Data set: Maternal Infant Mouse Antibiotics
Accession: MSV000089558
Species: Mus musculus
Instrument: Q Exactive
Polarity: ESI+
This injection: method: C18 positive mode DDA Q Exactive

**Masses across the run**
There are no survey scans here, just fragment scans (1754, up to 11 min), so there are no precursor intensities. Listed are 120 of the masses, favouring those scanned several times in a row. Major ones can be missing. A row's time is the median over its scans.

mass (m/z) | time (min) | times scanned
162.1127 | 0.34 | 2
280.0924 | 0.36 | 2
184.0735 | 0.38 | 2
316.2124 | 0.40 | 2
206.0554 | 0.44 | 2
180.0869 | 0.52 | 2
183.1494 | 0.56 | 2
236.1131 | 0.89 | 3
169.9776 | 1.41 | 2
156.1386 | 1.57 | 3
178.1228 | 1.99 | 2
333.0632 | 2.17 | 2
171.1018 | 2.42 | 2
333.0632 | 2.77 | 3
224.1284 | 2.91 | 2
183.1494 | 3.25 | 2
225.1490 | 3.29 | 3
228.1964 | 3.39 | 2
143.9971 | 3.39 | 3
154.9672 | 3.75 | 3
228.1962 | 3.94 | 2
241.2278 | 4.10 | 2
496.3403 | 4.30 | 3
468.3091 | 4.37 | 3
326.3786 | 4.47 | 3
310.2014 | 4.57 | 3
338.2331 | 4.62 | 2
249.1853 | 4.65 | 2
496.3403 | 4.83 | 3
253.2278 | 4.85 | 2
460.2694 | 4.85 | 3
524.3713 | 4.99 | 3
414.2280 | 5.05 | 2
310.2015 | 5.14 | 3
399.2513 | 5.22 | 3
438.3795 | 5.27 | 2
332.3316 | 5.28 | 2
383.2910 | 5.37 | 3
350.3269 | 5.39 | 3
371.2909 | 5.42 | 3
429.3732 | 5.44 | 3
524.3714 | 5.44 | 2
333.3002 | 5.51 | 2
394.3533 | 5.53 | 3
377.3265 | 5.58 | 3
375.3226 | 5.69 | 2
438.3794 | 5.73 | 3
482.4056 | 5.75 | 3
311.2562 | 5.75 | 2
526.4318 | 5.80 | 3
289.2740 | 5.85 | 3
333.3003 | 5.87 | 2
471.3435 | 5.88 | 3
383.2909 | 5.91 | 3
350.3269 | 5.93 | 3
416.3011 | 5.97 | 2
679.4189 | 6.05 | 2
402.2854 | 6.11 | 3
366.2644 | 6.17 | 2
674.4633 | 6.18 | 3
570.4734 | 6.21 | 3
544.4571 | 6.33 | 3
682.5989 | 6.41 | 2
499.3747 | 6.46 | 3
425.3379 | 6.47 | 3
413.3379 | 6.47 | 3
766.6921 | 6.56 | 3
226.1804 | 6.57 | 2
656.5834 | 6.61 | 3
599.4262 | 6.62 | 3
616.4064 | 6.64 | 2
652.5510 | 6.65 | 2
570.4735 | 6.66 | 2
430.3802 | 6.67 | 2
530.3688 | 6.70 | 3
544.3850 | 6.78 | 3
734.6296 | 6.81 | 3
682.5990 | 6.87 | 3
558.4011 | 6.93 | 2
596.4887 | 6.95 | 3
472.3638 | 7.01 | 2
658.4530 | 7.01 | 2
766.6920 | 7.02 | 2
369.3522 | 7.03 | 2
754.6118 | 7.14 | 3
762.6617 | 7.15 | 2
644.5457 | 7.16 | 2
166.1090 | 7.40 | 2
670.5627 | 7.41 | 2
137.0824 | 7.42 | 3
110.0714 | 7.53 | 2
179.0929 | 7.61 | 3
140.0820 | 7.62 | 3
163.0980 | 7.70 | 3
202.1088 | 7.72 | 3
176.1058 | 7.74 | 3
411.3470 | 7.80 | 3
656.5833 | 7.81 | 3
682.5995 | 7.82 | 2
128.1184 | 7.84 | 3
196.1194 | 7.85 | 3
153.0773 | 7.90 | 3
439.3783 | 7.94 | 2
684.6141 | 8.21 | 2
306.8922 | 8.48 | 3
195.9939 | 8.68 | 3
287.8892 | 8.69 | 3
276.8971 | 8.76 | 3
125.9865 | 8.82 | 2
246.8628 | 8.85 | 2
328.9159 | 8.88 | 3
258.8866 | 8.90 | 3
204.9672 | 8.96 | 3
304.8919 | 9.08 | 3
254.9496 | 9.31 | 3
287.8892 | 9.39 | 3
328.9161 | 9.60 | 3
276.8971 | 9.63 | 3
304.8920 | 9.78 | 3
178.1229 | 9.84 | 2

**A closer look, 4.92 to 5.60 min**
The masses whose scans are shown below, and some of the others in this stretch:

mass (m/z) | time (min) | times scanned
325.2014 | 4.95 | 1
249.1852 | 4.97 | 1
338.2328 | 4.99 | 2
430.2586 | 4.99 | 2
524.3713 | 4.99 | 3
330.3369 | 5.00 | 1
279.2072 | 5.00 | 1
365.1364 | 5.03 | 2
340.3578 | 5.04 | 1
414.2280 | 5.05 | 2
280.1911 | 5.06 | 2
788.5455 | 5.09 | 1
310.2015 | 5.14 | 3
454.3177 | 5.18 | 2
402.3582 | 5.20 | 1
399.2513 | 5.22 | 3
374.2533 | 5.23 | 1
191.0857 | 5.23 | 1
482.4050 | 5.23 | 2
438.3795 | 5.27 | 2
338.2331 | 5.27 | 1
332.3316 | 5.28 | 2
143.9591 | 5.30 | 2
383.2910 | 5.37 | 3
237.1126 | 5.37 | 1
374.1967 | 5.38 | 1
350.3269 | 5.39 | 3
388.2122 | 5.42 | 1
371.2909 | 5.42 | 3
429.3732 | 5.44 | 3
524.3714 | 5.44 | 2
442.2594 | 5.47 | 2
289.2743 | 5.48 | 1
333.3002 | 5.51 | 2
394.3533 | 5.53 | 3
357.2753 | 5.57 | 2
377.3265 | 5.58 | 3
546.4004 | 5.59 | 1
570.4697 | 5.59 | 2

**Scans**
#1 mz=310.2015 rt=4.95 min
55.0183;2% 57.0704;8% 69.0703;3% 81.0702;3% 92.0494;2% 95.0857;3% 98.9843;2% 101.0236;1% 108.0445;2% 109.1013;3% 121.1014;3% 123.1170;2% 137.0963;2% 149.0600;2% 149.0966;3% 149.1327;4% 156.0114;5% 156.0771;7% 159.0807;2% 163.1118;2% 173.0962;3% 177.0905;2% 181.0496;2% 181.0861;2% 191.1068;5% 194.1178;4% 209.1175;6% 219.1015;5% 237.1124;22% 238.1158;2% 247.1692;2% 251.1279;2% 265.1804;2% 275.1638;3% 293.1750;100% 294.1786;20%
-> Ion C17H28NO4+, likely [M+NH4]+ of C17H24O4; structure open.

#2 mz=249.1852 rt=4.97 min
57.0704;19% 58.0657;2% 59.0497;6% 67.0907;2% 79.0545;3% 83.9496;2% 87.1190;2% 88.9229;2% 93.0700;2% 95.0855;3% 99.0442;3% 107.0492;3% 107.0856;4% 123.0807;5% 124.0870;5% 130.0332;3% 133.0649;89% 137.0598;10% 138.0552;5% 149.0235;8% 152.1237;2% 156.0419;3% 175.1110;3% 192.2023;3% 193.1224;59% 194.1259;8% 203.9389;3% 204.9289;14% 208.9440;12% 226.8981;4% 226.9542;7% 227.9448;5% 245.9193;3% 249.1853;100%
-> Ion C16H25O2+, likely [M+H]+ of C16H24O2; structure open.
Possible structures for C16H24O2 [M+H]+ (probability):
3',5'-Bis(tert-butyl)-4'-hydroxyacetophenone, CC(=O)c1cc(C(C)(C)C)c(O)c(C(C)(C)C)c1 17%
1-(3,5-dibutyl-4-hydroxyphenyl)ethanone, CCCCc1cc(C(C)=O)cc(CCCC)c1O 5%
not listed 78%

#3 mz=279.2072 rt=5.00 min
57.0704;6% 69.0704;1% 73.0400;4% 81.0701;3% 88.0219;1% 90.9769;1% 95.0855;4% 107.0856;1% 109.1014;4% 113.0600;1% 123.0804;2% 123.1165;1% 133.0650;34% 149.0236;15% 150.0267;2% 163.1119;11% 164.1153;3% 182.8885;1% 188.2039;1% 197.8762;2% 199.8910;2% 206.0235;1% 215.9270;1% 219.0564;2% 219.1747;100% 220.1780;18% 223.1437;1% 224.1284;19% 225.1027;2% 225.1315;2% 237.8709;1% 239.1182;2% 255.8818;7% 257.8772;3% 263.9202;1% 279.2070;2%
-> Ion C16H27N2O2+, likely [M+H]+ of C16H26N2O2; structure open. Class: Benzene and substituted derivatives.
Possible structures for C16H26N2O2 [M+H]+ (probability):
(3,5-ditert-butyl-4-hydroxyphenyl)methylurea, CC(C)(C)c1cc(CNC(N)=O)cc(C(C)(C)C)c1O 33%
CN(Cc1cc(C(C)(C)C)c(O)c(C(C)(C)C)c1)N=O (in silico) 5%
not listed 62%

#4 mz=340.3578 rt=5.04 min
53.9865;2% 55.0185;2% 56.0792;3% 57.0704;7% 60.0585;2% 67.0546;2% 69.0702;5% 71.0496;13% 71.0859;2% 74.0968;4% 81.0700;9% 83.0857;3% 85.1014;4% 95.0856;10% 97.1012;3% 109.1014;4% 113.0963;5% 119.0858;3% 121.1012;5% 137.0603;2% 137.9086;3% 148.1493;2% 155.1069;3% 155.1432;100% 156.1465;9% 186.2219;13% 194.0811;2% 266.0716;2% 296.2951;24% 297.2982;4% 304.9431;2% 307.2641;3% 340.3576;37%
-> Ion formula C22H46NO+; adduct and structure open.

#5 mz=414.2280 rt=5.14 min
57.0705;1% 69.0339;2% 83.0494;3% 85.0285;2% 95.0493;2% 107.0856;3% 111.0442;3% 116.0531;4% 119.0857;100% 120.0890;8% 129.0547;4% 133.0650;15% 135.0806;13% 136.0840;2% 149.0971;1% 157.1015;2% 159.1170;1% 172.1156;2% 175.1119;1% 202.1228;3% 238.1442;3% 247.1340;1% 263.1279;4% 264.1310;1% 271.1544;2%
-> Ion C24H32NO5+, likely [M+NH4]+ of C24H28O5; structure open.

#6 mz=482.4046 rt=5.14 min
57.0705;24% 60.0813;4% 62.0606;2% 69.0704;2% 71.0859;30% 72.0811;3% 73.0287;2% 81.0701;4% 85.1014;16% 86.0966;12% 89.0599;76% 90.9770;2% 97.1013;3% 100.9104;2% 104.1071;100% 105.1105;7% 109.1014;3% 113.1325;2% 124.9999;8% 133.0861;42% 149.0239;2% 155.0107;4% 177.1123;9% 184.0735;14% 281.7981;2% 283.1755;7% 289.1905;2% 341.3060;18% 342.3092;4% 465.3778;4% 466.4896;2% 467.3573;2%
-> Ion formula probably C25H56NO7+.

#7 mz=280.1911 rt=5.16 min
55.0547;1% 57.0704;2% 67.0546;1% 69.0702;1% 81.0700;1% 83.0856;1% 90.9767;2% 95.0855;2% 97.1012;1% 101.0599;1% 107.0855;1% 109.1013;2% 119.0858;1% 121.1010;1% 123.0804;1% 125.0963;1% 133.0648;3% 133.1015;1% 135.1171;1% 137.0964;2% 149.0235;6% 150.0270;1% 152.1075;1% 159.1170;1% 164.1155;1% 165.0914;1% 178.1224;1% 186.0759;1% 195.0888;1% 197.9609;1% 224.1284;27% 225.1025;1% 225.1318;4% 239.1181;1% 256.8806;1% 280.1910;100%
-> Ion formula C16H26NO3+; adduct and structure open.

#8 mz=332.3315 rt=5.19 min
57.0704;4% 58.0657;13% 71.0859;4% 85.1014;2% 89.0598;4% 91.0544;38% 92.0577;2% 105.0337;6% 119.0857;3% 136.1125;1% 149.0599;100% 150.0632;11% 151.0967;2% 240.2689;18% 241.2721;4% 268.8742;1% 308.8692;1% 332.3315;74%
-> Ion formula C23H42N+; adduct and structure open.

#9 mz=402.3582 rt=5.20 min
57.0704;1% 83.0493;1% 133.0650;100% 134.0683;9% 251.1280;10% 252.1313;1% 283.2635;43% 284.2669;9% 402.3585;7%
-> Ion formula probably C23H48NO4+.
Possible structures (probability):
2-(2-prop-2-enoxyethoxy)ethyl hexadecanoate, C=CCOCCOCCOC(=O)CCCCCCCCCCCCCCC as [M+NH4]+ 17%
2-hexadecanoyloxyethyl-bis(2-hydroxyethyl)-methylazanium, CCCCCCCCCCCCCCCC(=O)OCC[N+](C)(CCO)CCO as [M]+ 8%
not listed 75%

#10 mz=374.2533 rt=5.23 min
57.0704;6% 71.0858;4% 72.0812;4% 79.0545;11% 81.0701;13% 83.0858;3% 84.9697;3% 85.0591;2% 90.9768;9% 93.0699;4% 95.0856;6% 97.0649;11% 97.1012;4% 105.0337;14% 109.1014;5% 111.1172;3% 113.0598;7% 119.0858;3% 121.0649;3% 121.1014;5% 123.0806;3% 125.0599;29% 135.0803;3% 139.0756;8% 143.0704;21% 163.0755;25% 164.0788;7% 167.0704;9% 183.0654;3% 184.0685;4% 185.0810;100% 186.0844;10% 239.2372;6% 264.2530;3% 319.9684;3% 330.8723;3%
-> Ion C19H36NO6+, likely [M+NH4]+ of C19H32O6; structure open.

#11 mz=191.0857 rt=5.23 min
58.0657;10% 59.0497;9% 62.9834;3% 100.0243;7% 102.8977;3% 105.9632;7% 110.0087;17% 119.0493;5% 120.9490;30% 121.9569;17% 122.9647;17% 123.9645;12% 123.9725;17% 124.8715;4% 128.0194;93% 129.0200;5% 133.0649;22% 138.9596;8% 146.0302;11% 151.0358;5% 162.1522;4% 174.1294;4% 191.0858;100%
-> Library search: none. Formula: undetermined. Small ions: 59.0497 C3H7O+, 58.0657 C3H8N+.

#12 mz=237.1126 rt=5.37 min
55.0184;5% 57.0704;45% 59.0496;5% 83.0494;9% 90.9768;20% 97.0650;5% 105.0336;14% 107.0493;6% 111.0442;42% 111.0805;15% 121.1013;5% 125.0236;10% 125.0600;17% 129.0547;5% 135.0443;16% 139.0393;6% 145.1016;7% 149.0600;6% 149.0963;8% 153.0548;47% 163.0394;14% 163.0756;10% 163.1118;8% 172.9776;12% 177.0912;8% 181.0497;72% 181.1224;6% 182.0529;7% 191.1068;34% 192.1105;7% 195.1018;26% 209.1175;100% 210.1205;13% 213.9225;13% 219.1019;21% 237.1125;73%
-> Ion formula C13H17O4+; adduct and structure open.

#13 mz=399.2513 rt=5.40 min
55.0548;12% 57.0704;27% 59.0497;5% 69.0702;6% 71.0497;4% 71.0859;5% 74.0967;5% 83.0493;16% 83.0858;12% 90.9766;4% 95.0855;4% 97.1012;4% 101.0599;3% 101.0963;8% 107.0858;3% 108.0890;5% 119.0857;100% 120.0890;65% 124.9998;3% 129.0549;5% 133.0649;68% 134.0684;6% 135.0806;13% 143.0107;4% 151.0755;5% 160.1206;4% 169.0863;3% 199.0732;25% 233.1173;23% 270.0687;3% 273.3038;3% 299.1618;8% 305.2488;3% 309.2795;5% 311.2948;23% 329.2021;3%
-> Tentatively Tri(butoxyethyl)phosphate, CCCCOCCOP(=O)(OCCOCCCC)OCCOCCCC (C18H39O7P, [M+H]+).
Possible structures for C18H39O7P [M+H]+ (probability):
Tri(butoxyethyl)phosphate, CCCCOCCOP(=O)(OCCOCCCC)OCCOCCCC 57%
not listed 43%

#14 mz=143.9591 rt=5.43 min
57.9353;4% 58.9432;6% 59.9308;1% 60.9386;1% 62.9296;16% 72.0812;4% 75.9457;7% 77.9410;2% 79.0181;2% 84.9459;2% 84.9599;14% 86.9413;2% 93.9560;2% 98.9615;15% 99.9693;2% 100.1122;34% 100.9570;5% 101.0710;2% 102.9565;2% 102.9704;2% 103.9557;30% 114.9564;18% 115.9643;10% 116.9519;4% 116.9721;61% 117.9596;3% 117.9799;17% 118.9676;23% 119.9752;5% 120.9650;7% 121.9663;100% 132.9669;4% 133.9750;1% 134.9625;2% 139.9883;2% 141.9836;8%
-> Reads as inorganic or metal-containing ion.

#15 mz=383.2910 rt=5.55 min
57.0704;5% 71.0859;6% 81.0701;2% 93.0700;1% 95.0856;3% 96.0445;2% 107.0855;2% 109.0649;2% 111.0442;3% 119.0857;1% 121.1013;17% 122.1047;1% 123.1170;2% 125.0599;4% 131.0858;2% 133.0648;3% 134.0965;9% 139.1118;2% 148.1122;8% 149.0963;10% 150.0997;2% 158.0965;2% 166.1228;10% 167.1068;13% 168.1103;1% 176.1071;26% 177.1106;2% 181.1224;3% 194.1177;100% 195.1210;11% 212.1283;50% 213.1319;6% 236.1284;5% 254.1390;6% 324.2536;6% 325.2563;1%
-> Ion C21H39N2O4+, likely [M+NH4]+ of C21H35NO4; structure open.

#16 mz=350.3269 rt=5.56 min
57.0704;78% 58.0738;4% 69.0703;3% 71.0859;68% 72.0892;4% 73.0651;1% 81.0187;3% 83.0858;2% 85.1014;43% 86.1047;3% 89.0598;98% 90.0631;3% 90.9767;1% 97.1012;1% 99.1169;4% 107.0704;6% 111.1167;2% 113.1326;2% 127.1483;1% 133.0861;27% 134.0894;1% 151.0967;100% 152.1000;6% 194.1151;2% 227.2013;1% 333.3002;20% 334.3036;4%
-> Tentatively 2-[2-(2-tridecoxyethoxy)ethoxy]ethanol, CCCCCCCCCCCCCOCCOCCOCCO or a related isomer (C19H40O4, [M+NH4]+). Class: Organooxygen compounds.

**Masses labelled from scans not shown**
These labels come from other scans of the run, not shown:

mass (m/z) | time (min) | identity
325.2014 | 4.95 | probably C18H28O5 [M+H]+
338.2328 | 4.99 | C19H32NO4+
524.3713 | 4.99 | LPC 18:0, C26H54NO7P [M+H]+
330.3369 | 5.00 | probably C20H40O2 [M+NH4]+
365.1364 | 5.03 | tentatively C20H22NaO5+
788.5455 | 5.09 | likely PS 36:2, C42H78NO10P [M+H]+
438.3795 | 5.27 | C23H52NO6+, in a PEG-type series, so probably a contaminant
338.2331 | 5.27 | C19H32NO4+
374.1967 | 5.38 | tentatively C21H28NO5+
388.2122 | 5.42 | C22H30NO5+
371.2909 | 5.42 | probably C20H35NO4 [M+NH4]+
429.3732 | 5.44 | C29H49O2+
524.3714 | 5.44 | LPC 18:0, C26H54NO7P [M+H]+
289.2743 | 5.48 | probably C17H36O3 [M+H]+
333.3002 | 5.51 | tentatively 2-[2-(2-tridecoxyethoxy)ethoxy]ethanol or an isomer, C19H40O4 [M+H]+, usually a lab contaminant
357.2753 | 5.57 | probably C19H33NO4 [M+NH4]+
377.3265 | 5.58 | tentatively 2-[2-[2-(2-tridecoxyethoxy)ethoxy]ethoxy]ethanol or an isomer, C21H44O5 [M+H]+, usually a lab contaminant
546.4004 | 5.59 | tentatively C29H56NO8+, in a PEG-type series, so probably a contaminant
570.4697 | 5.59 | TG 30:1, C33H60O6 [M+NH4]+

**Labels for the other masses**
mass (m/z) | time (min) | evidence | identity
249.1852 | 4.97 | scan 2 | probably C16H24O2 [M+H]+
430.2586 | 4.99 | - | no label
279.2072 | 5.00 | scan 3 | probably C16H26N2O2 [M+H]+
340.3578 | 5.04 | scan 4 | C22H46NO+
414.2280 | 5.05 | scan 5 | probably C24H28O5 [M+NH4]+
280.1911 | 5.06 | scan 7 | C16H26NO3+
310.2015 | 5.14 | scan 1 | probably C17H24O4 [M+NH4]+
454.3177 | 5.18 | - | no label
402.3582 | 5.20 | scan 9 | tentatively C23H48NO4+
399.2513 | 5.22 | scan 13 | tentatively Tri(butoxyethyl)phosphate, C18H39O7P [M+H]+, usually a lab contaminant
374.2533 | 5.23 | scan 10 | probably C19H32O6 [M+NH4]+
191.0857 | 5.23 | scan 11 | no label
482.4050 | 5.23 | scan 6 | tentatively C25H56NO7+, in a PEG-type series, so probably a contaminant
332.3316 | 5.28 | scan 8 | probably C23H42N+
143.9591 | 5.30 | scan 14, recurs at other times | probably an inorganic or metal-containing ion (perhaps background, or a peak's tail)
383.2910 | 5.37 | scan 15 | probably C21H35NO4 [M+NH4]+
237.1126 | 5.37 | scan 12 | C13H17O4+
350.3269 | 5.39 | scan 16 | tentatively 2-[2-(2-tridecoxyethoxy)ethoxy]ethanol or an isomer, C19H40O4 [M+NH4]+, usually a lab contaminant
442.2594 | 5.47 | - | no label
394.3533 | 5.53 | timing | probably [M+NH4]+ of the molecule that gives 377.3265 (C21H44O5), usually a lab contaminant

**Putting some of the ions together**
- At 5.58 min, 2 masses probably come from one molecule, tentatively 2-[2-[2-(2-tridecoxyethoxy)ethoxy]ethoxy]ethanol or an isomer (C21H44O5), usually a lab contaminant: 377.3265 [M+H]+ and 394.3533 [M+NH4]+.